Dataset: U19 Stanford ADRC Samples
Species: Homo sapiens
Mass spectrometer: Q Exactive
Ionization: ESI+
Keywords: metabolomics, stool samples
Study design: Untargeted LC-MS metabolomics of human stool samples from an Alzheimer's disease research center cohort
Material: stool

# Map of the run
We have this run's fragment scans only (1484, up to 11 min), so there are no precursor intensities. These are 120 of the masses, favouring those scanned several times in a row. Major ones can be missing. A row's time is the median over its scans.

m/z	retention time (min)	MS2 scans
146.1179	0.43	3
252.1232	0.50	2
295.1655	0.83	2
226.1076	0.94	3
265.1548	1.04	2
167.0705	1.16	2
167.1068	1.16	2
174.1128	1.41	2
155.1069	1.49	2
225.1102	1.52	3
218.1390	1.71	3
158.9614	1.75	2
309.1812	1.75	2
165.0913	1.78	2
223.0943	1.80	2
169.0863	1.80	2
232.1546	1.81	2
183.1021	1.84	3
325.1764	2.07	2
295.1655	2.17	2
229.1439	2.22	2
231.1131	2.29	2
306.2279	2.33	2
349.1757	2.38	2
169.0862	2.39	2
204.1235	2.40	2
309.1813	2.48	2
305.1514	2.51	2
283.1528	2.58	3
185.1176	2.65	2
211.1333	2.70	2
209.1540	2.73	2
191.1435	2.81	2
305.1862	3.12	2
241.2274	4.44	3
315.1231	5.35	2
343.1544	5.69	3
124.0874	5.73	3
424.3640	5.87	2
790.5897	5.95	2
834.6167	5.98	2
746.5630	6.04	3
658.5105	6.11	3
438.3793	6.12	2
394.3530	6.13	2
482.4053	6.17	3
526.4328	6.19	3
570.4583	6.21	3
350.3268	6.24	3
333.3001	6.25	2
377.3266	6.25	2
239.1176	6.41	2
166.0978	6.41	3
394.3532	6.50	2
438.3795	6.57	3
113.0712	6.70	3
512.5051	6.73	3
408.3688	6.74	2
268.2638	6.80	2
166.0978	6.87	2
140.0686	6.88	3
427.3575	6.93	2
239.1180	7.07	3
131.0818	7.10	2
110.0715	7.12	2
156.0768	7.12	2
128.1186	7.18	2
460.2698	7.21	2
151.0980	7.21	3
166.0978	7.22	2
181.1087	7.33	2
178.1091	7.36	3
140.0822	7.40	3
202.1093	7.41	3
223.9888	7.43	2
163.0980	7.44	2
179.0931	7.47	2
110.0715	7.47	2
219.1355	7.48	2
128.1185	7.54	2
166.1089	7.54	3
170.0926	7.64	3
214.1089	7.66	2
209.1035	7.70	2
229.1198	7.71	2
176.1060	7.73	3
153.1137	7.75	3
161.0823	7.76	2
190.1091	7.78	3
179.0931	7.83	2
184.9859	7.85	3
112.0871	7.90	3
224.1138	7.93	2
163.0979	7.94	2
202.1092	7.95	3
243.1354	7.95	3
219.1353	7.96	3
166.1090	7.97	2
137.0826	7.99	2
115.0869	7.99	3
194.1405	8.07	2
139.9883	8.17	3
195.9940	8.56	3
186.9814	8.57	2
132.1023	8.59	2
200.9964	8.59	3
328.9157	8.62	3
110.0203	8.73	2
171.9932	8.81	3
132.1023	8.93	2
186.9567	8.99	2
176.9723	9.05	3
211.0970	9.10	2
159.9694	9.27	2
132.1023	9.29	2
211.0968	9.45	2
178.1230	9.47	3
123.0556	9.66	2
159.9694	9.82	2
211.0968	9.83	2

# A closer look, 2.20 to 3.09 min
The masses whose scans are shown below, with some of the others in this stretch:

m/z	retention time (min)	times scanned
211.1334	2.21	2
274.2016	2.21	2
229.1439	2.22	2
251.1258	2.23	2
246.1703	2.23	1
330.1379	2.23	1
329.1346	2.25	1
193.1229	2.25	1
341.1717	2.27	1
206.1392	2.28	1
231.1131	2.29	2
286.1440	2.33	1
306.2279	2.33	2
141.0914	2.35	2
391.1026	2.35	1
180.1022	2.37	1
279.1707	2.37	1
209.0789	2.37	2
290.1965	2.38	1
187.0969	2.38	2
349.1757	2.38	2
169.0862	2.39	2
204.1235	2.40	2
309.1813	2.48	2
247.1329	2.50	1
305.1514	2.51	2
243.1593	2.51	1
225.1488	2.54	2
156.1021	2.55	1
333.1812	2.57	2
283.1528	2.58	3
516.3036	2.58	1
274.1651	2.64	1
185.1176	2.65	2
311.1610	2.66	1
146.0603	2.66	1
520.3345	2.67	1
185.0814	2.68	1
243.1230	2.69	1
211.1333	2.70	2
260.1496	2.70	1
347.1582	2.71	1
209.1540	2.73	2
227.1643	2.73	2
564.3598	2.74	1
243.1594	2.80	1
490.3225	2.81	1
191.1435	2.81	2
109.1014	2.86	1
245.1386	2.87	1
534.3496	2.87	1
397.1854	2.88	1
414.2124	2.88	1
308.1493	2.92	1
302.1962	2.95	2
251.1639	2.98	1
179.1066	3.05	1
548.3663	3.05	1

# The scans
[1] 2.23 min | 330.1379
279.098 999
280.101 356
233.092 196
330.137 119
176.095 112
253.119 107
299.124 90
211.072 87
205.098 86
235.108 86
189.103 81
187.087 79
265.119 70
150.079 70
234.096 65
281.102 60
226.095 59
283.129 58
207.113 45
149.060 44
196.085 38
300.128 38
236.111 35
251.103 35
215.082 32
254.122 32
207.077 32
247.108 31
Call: Likely formula C14H20N2O7 ([M+H]+, ion C14H21N2O7+). What was isolated is the M+1 isotope of that ion. Estimated probability 0.83.

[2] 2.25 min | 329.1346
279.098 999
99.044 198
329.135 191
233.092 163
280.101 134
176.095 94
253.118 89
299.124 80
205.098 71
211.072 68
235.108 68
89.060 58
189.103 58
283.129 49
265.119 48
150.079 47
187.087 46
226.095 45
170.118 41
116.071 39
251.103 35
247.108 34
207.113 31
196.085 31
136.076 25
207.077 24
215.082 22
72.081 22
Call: Likely formula C14H20N2O7 ([M+H]+, ion C14H21N2O7+). Estimated probability 0.94.
Assigned peaks:
89.060 C4H9O2+
99.044 C5H7O2+
170.118 C9H16NO2+
187.087 C11H11N2O+
189.103 C11H13N2O+
205.098 C11H13N2O2+
211.072 C9H11N2O4+
233.092 C12H13N2O3+
235.108 C12H15N2O3+ (C2H6O4 lost)
253.118 C12H17N2O4+ (C2H4O3 lost)
265.119 C13H17N2O4+ (CH2O2 + H2O lost)
279.098 C13H15N2O5+
283.129 C13H19N2O5+ (CH2O2 lost)
299.124 C13H19N2O6+ (CH2O lost)
329.135 precursor
Possible structures for C14H20N2O7 [M+H]+ (probability):
CC=C(NC1=C(OC)C(=NCC(=O)O)CC(O)(CO)C1)C(=O)O, p=0.21
COC1=C(NC(C(=O)O)C(C)O)C=C(CO)CC1=NCC(=O)O (in silico), p=0.07
other, p=0.72

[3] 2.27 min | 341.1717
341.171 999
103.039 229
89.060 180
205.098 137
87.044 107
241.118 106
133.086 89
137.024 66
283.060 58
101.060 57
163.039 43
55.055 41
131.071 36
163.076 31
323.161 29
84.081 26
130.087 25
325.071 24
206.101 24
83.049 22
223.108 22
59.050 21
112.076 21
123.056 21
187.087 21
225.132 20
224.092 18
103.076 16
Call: Likely formula C16H24N2O6 ([M+H]+, ion C16H25N2O6+). Estimated probability 0.75.
Assigned peaks:
55.055 C4H7+
59.050 C3H7O+
83.049 C5H7O+
84.081 C5H10N+
87.044 C4H7O2+
89.060 C4H9O2+
101.060 C5H9O2+
103.039 C4H7O3+
103.076 C5H11O2+
112.076 C6H10NO+
123.056 C6H7N2O+
130.087 C6H12NO2+
131.071 C6H11O3+
133.086 C6H13O3+
137.024 C7H5O3+
163.039 C9H7O3+
163.076 C10H11O2+
187.087 C11H11N2O+
205.098 C11H13N2O2+
223.108 C11H15N2O3+
224.092 C11H14NO4+
241.118 C11H17N2O4+
323.161 C16H23N2O5+ (H2O lost)
341.171 precursor

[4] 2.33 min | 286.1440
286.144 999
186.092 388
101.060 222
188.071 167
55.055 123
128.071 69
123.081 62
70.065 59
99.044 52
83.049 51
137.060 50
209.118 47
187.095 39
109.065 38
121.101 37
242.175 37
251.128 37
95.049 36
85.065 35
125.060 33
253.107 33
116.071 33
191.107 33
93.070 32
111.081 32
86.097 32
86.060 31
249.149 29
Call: The ion is C17H20NO3+. Estimated probability 0.96.
Assigned peaks:
55.055 C4H7+
70.065 C4H8N+
83.049 C5H7O+
85.065 C5H9O+
86.060 C4H8NO+
86.097 C5H12N+
93.070 C7H9+
95.049 C6H7O+
99.044 C5H7O2+
101.060 C5H9O2+
109.065 C7H9O+
111.081 C7H11O+
116.071 C5H10NO2+
121.101 C9H13+
123.081 C8H11O+
125.060 C7H9O2+
128.071 C6H10NO2+
137.060 C8H9O2+
186.092 C12H12NO+
188.071 C11H10NO2+ (C6H10O lost)
191.107 C12H15O2+ (C5H5NO lost)
209.118 C12H17O3+ (C5H3N lost)
286.144 precursor

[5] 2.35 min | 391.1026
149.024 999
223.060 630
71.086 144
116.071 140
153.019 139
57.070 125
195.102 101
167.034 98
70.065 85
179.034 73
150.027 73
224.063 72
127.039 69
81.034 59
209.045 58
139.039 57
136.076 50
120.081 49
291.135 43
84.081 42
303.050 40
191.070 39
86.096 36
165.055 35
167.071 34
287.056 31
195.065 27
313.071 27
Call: Likely formula C19H18O9 ([M+H]+, ion C19H19O9+). Estimated probability 0.93.
Assigned peaks:
57.070 C4H9+
71.086 C5H11+
81.034 C5H5O+
127.039 C6H7O3+
139.039 C7H7O3+
149.024 C8H5O3+
153.019 C7H5O4+
167.034 C8H7O4+
179.034 C9H7O4+
195.102 C11H15O3+
209.045 C10H9O5+
223.060 C11H11O5+
303.050 C15H11O7+ (C4H8O2 lost)

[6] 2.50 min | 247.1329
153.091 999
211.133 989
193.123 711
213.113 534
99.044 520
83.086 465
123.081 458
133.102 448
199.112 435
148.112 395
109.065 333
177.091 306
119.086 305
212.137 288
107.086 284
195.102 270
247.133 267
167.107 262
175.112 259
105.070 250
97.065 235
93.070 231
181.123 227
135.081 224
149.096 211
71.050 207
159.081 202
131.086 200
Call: The ion is C15H19O3+. Estimated probability 0.99.
Assigned peaks:
71.050 C4H7O+
83.086 C6H11+
93.070 C7H9+
97.065 C6H9O+
99.044 C5H7O2+
105.070 C8H9+
107.086 C8H11+
109.065 C7H9O+
119.086 C9H11+
123.081 C8H11O+
131.086 C10H11+
133.102 C10H13+
135.081 C9H11O+
149.096 C10H13O+ (C5H6O2 lost)
153.091 C9H13O2+ (C6H6O lost)
159.081 C11H11O+ (C4H8O2 lost)
167.107 C10H15O2+ (C5H4O lost)
175.112 C12H15O+ (C3H4O2 lost)
177.091 C11H13O2+ (C4H6O lost)
181.123 C11H17O2+ (C4H2O lost)
193.123 C12H17O2+ (C3H2O lost)
195.102 C11H15O3+ (C4H4 lost)
199.112 C14H15O+ (CH4O2 lost)
247.133 precursor

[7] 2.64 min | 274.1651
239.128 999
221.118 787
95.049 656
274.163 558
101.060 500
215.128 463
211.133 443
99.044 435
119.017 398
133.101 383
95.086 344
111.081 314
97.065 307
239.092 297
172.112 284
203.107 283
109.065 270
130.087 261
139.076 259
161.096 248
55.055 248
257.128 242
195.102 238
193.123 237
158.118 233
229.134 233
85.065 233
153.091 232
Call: The ion is C13H24NO5+. Estimated probability 0.98.
Assigned peaks:
55.055 C4H7+
85.065 C5H9O+
95.049 C6H7O+
95.086 C7H11+
97.065 C6H9O+
99.044 C5H7O2+
101.060 C5H9O2+
109.065 C7H9O+
111.081 C7H11O+
133.101 C10H13+
139.076 C8H11O2+
153.091 C9H13O2+
158.118 C8H16NO2+
161.096 C11H13O+
172.112 C12H14N+
193.123 C12H17O2+
195.102 C11H15O3+
203.107 C13H15O2+
211.133 C12H19O3+ (CH5NO2 lost)
215.128 C11H19O4+ (C2H5NO lost)
221.118 C13H17O3+ (2 H2O + NH3 lost)
239.128 C13H19O4+ (H2O + NH3 lost)
274.163 precursor

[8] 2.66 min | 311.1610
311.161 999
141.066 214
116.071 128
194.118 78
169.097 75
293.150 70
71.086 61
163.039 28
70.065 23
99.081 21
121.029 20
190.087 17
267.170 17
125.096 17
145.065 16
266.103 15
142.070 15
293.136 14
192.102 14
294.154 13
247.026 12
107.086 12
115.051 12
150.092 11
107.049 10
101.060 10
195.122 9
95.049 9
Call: Ion C15H23N2O5+; neutral C15H22N2O5, RDBE 6; structure open.
Assigned peaks:
70.065 C4H8N+
71.086 C5H11+
95.049 C6H7O+
99.081 C6H11O+
101.060 C5H9O2+
107.049 C7H7O+
107.086 C8H11+
115.051 C4H7N2O2+
116.071 C5H10NO2+
121.029 C7H5O2+
125.096 C8H13O+
141.066 C6H9N2O2+
145.065 C10H9O+
150.092 C9H12NO+
163.039 C9H7O3+
169.097 C8H13N2O2+
190.087 C11H12NO2+
192.102 C11H14NO2+
194.118 C11H16NO2+
266.103 C13H16NO5+ (C2H7N lost)
267.170 C14H23N2O3+ (CO2 lost)
293.150 C15H21N2O4+ (H2O lost)
311.161 precursor

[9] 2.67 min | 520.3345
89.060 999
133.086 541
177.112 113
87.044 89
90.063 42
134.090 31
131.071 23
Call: undecaethylene glycol, C22H46O12, [M+NH4]+, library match (level 2). SMILES C(COCCOCCO)OCCOCCOCCOCCOCCOCCOCCOCCO Stereochemistry is not determined.
Assigned peaks:
87.044 C4H7O2+
89.060 C4H9O2+ (piece *CCOCCO)
131.071 C6H11O3+
133.086 C6H13O3+ (piece *CCOCCOCCO)
177.112 C8H17O4+ (piece *CCOCCOCCOCCO)

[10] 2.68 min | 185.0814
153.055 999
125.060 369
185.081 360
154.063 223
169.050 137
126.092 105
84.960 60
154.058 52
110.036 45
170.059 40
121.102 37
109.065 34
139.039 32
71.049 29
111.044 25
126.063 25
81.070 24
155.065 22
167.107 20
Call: Likely formula C9H12O4 ([M+H]+, ion C9H13O4+). Estimated probability 0.95.
Assigned peaks:
125.060 C7H9O2+ (C2H4O2 lost)
153.055 C8H9O3+ (CH4O lost)
154.063 C8H10O3+•
169.050 C8H9O4+ (CH4 lost)
185.081 precursor
Possible structures for C9H12O4 [M+H]+ (probability):
3,4,5-Trimethoxyphenol, COc1cc(O)cc(OC)c1OC, p=0.14
2,4,5-trimethoxyphenol, COc1cc(OC)c(OC)cc1O, p=0.14
2,4,6-Trimethoxyphenol, COc1cc(OC)c(O)c(OC)c1, p=0.03
other, p=0.69

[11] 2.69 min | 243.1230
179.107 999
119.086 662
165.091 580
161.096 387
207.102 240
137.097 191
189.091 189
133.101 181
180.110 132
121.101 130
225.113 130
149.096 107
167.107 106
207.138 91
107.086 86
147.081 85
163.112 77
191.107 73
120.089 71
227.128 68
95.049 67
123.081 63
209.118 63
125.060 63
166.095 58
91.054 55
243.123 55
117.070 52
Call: The ion is C12H19O5+. Estimated probability 1.00.
Assigned peaks:
91.054 C7H7+
95.049 C6H7O+
107.086 C8H11+
117.070 C9H9+
119.086 C9H11+
121.101 C9H13+
123.081 C8H11O+
125.060 C7H9O2+
133.101 C10H13+
137.097 C9H13O+
147.081 C10H11O+
149.096 C10H13O+ (C2H6O4 lost)
161.096 C11H13O+
163.112 C11H15O+ (CH4O4 lost)
165.091 C10H13O2+ (C2H6O3 lost)
167.107 C10H15O2+ (C2H4O3 lost)
179.107 C11H15O2+ (CH2O2 + H2O lost)
189.091 C12H13O2+ (3 H2O lost)
207.102 C12H15O3+ (2 H2O lost)
225.113 C12H17O4+ (H2O lost)
243.123 precursor

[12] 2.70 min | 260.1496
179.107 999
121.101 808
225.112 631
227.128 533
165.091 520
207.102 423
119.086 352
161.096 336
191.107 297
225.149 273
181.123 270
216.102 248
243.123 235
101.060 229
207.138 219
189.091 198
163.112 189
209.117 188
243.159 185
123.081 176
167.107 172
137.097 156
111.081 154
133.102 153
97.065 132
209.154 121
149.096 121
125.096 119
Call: Likely formula C12H18O5 ([M+NH4]+, ion C12H22NO5+). Estimated probability 0.93.
Assigned peaks:
97.065 C6H9O+
101.060 C5H9O2+
111.081 C7H11O+
119.086 C9H11+
121.101 C9H13+
123.081 C8H11O+
125.096 C8H13O+
133.102 C10H13+
137.097 C9H13O+
149.096 C10H13O+
161.096 C11H13O+
163.112 C11H15O+
165.091 C10H13O2+
167.107 C10H15O2+ (C2H7NO3 lost)
179.107 C11H15O2+
181.123 C11H17O2+ (CH5NO3 lost)
189.091 C12H13O2+
207.102 C12H15O3+ (2 H2O + NH3 lost)
225.112 C12H17O4+ (H2O + NH3 lost)
243.123 C12H19O5+ (NH3 lost)

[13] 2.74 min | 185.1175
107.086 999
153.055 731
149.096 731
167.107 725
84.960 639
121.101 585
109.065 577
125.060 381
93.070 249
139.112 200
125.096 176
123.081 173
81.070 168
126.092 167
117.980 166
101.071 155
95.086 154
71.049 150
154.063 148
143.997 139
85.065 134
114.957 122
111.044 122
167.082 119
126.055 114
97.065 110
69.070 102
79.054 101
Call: The ion is C10H17O3+. Estimated probability 1.00.
Assigned peaks:
69.070 C5H9+
71.049 C4H7O+
79.054 C6H7+
81.070 C6H9+
85.065 C5H9O+
93.070 C7H9+ (C3H8O3 lost)
95.086 C7H11+ (C3H6O3 lost)
97.065 C6H9O+ (C4H8O2 lost)
107.086 C8H11+ (C2H6O3 lost)
109.065 C7H9O+ (C3H8O2 lost)
111.044 C6H7O2+ (C4H10O lost)
121.101 C9H13+ (CH2O2 + H2O lost)
123.081 C8H11O+ (C2H6O2 lost)
125.060 C7H9O2+ (C3H8O lost)
125.096 C8H13O+ (C2H4O2 lost)
139.112 C9H15O+ (CH2O2 lost)
149.096 C10H13O+ (2 H2O lost)
167.107 C10H15O2+ (H2O lost)

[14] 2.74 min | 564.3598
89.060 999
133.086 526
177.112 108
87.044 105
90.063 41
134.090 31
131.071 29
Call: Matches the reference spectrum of dodecaethylene glycol. Formula C24H50O13, ion [M+NH4]+, structure OCCOCCOCCOCCOCCOCCOCCOCCOCCOCCOCCOCCO. Isomers are not excluded.
Assigned peaks:
87.044 C4H7O2+
89.060 C4H9O2+ (piece *CCOCCO)
131.071 C6H11O3+
133.086 C6H13O3+ (piece *CCOCCOCCO)
177.112 C8H17O4+ (piece *CCOCCOCCOCCO)

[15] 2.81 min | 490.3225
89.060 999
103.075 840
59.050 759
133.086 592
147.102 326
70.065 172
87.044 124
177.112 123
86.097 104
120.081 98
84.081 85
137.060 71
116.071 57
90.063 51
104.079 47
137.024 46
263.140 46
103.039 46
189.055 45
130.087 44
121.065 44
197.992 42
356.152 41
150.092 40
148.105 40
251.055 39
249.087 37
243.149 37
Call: Likely COCCOCCOCCOCCOCCOCCOCCOCCOCCOCCO (C21H44O11, [M+NH4]+). Estimated probability 0.71. Class: Organooxygen compounds.
Assigned peaks:
59.050 C3H7O+
87.044 C4H7O2+
89.060 C4H9O2+
103.039 C4H7O3+
103.075 C5H11O2+ (piece *CCOCCOC)
121.065 C8H9O+
133.086 C6H13O3+
137.024 C7H5O3+
137.060 C8H9O2+
147.102 C7H15O3+ (piece *CCOCCOCCOC)
150.092 C9H12NO+
177.112 C8H17O4+
189.055 C11H9O3+
Possible structures for C21H44O11 [M+NH4]+ (probability):
COCCOCCOCCOCCOCCOCCOCCOCCOCCOCCO, p=0.71
other, p=0.29

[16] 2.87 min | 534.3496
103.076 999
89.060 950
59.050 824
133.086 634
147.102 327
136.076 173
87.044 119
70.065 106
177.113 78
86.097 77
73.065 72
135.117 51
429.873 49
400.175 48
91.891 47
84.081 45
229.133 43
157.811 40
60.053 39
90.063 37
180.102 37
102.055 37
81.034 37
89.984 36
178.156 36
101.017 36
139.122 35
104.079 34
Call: Likely COCCOCCOCCOCCOCCOCCOCCOCCOCCOCCOCCO (C23H48O12, [M+NH4]+). Estimated probability 0.71.
Assigned peaks:
59.050 C3H7O+
73.065 C4H9O+
87.044 C4H7O2+
89.060 C4H9O2+
103.076 C5H11O2+ (piece *CCOCCOC)
133.086 C6H13O3+
135.117 C10H15+
147.102 C7H15O3+ (piece *CCOCCOCCOC)
177.113 C8H17O4+
Possible structures for C23H48O12 [M+NH4]+ (probability):
COCCOCCOCCOCCOCCOCCOCCOCCOCCOCCOCCO, p=0.71
other, p=0.29

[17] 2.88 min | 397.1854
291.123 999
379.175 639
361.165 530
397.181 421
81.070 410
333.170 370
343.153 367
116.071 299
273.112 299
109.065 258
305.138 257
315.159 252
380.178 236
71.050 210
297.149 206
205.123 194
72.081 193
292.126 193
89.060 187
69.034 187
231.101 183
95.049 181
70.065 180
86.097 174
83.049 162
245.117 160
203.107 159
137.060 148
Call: Neutral losses: H2O to 379.175, 2 H2O to 361.165, 3 H2O to 343.153, CH2O2 + H2O to 333.170. By mass alone: 137.060 C8H9O2+, 116.071 C5H10NO2+, 109.065 C7H9O+, 95.049 C6H7O+, 89.060 C4H9O2+, 86.097 C5H12N+, 83.049 C5H7O+, 81.070 C6H9+, 72.081 C4H10N+, 71.050 C4H7O+, 70.065 C4H8N+, 69.034 C4H5O+. Ranked ion formulas (unconfirmed): C19H26N4NaO4+ 0.14.

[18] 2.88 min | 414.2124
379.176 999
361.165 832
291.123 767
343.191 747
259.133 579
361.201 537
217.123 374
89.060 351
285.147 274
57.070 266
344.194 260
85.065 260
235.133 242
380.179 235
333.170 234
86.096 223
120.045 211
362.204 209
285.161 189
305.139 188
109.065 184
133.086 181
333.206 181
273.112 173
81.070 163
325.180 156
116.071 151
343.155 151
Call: Best ion formula, uncertain: C20H32NO8+. Estimated probability 0.84.
Assigned peaks:
57.070 C4H9+
81.070 C6H9+
85.065 C5H9O+
89.060 C4H9O2+
109.065 C7H9O+
133.086 C6H13O3+
217.123 C14H17O2+
235.133 C14H19O3+
305.139 C17H21O5+
333.170 C19H25O5+
343.155 C20H23O5+
361.165 C20H25O6+ (2 H2O + NH3 lost)
379.176 C20H27O7+ (H2O + NH3 lost)

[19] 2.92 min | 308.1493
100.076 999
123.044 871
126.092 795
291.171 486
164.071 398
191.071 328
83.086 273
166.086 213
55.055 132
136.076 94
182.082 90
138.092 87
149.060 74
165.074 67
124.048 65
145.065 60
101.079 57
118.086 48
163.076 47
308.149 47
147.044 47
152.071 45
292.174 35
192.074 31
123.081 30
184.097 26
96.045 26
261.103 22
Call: The ion is C16H22NO5+. Estimated probability 0.93.
Assigned peaks:
55.055 C4H7+
83.086 C6H11+
100.076 C5H10NO+
118.086 C5H12NO2+
123.044 C7H7O2+
126.092 C7H12NO+
136.076 C8H10NO+
138.092 C8H12NO+
145.065 C10H9O+
147.044 C9H7O2+
149.060 C9H9O2+
152.071 C8H10NO2+
163.076 C10H11O2+
164.071 C9H10NO2+
166.086 C9H12NO2+
182.082 C9H12NO3+
191.071 C11H11O3+
308.149 precursor

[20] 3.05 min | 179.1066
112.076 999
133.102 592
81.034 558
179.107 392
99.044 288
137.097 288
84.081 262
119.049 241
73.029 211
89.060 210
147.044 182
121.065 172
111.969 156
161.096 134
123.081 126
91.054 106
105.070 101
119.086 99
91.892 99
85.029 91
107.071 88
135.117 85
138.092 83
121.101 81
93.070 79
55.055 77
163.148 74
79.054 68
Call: Neutral losses: H2O to 161.096, C2H2O to 137.097, CH2O2 to 133.102. By mass alone: 138.092 C8H12NO+, 137.097 C9H13O+, 135.117 C10H15+, 133.102 C10H13+, 123.081 C8H11O+, 121.101 C9H13+, 121.065 C8H9O+, 119.086 C9H11+, 112.076 C6H10NO+, 105.070 C8H9+, 99.044 C5H7O2+, 93.070 C7H9+, 91.054 C7H7+, 85.029 C4H5O2+, 84.081 C5H10N+, 81.034 C5H5O+, 79.054 C6H7+, 73.029 C3H5O2+, 55.055 C4H7+.

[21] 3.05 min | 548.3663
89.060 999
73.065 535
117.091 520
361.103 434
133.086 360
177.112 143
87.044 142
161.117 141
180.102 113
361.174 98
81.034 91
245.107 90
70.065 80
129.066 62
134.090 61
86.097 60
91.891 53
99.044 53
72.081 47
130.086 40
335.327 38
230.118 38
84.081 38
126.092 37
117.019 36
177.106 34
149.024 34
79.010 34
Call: Likely formula C24H50O12 ([M+NH4]+, ion C24H54NO12+). Estimated probability 0.94.
Assigned peaks:
73.065 C4H9O+
81.034 C5H5O+
87.044 C4H7O2+
89.060 C4H9O2+
99.044 C5H7O2+
117.091 C6H13O2+
133.086 C6H13O3+
161.117 C8H17O3+
177.112 C8H17O4+
180.102 C10H14NO2+
Possible structures for C24H50O12 [M+NH4]+ (probability):
CCOCCOCCOCCOCCOCCOCCOCCOCCOCCOCCOCCO (in silico), p=0.20
CCC(O)COCCOCCOCCOCCOCCOCCOCCOCCOCCOCCO, p=0.03
other, p=0.77

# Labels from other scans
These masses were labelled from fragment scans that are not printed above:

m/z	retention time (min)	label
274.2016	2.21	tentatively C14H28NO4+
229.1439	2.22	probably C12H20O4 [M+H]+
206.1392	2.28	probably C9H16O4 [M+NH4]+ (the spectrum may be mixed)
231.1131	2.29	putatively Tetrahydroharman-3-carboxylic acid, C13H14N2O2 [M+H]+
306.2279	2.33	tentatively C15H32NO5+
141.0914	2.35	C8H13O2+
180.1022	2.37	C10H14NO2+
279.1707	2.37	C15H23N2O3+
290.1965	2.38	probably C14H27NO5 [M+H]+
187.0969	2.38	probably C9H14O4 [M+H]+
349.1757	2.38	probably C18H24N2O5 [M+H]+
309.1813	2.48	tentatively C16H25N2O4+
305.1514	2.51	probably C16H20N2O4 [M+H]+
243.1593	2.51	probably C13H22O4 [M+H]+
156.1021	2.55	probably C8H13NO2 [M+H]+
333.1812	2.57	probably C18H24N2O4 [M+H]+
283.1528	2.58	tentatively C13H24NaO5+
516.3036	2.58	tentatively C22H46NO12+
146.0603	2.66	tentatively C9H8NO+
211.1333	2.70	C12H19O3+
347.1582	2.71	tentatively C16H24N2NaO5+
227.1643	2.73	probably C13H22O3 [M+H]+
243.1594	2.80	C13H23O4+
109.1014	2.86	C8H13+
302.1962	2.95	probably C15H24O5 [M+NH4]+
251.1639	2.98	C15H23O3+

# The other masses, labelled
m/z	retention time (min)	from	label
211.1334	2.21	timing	probably [M+H-H2O]+ of the molecule that gives 229.1439 (C12H20O4)
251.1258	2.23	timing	probably [M+Na]+ of the molecule that gives 229.1439 (C12H20O4)
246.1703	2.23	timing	probably [M+NH4]+ of the molecule that gives 229.1439 (C12H20O4)
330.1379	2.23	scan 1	perhaps an isotope peak of C14H21N2O7+
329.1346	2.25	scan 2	probably C14H20N2O7 [M+H]+
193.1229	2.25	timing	probably [M+H-2H2O]+ of the molecule that gives 229.1439 (C12H20O4)
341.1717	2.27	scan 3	probably C16H24N2O6 [M+H]+
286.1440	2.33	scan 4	C17H20NO3+
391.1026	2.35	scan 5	probably C19H18O9 [M+H]+
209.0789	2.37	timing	probably [M+Na]+ of the molecule that gives 187.0969 (C9H14O4)
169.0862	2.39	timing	probably [M+H-H2O]+ of the molecule that gives 187.0969 (C9H14O4)
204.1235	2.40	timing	probably [M+NH4]+ of the molecule that gives 187.0969 (C9H14O4)
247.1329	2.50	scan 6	C15H19O3+
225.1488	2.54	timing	probably [M+H-H2O]+ of the molecule that gives 243.1593 (C13H22O4)
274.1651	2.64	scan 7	C13H24NO5+
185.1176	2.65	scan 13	C10H17O3+
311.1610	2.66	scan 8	C15H23N2O5+
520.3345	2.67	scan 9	putatively undecaethylene glycol, C22H46O12 [M+NH4]+, usually a lab contaminant
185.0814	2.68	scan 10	probably C9H12O4 [M+H]+
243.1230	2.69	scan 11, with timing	probably [M+H]+ of the molecule that gives 260.1496 (C12H18O5)
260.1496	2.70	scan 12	probably C12H18O5 [M+NH4]+
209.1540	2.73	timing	probably [M+H-H2O]+ of the molecule that gives 227.1643 (C13H22O3)
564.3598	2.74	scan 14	putatively dodecaethylene glycol, C24H50O13 [M+NH4]+, usually a lab contaminant
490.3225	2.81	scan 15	likely COCCOCCOCCOCCOCCOCCOCCOCCOCCOCCO, C21H44O11 [M+NH4]+, usually a lab contaminant
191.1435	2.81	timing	probably [M+H-2H2O]+ of the molecule that gives 227.1643 (C13H22O3)
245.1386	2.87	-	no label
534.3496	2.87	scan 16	likely COCCOCCOCCOCCOCCOCCOCCOCCOCCOCCOCCO, C23H48O12 [M+NH4]+, usually a lab contaminant
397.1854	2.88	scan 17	no label
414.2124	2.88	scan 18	tentatively C20H32NO8+
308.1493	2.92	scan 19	C16H22NO5+
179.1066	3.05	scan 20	no label
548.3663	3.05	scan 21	probably C24H50O12 [M+NH4]+

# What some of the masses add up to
- At 2.22 min, 5 masses probably come from one molecule, C12H20O4: 229.1439 [M+H]+, 251.1258 [M+Na]+, 246.1703 [M+NH4]+, 211.1334 [M+H-H2O]+ and 193.1229 [M+H-2H2O]+.
- At 2.38 min, 4 masses probably come from one molecule, C9H14O4: 187.0969 [M+H]+, 209.0789 [M+Na]+, 204.1235 [M+NH4]+ and 169.0862 [M+H-H2O]+.
- At 2.51 min, 2 masses probably come from one molecule, C13H22O4: 243.1593 [M+H]+ and 225.1488 [M+H-H2O]+.
- At 2.70 min, 2 masses probably come from one molecule, C12H18O5: 260.1496 [M+NH4]+ and 243.1230 [M+H]+.
- At 2.73 min, 3 masses probably come from one molecule, C13H22O3: 227.1643 [M+H]+, 209.1540 [M+H-H2O]+ and 191.1435 [M+H-2H2O]+.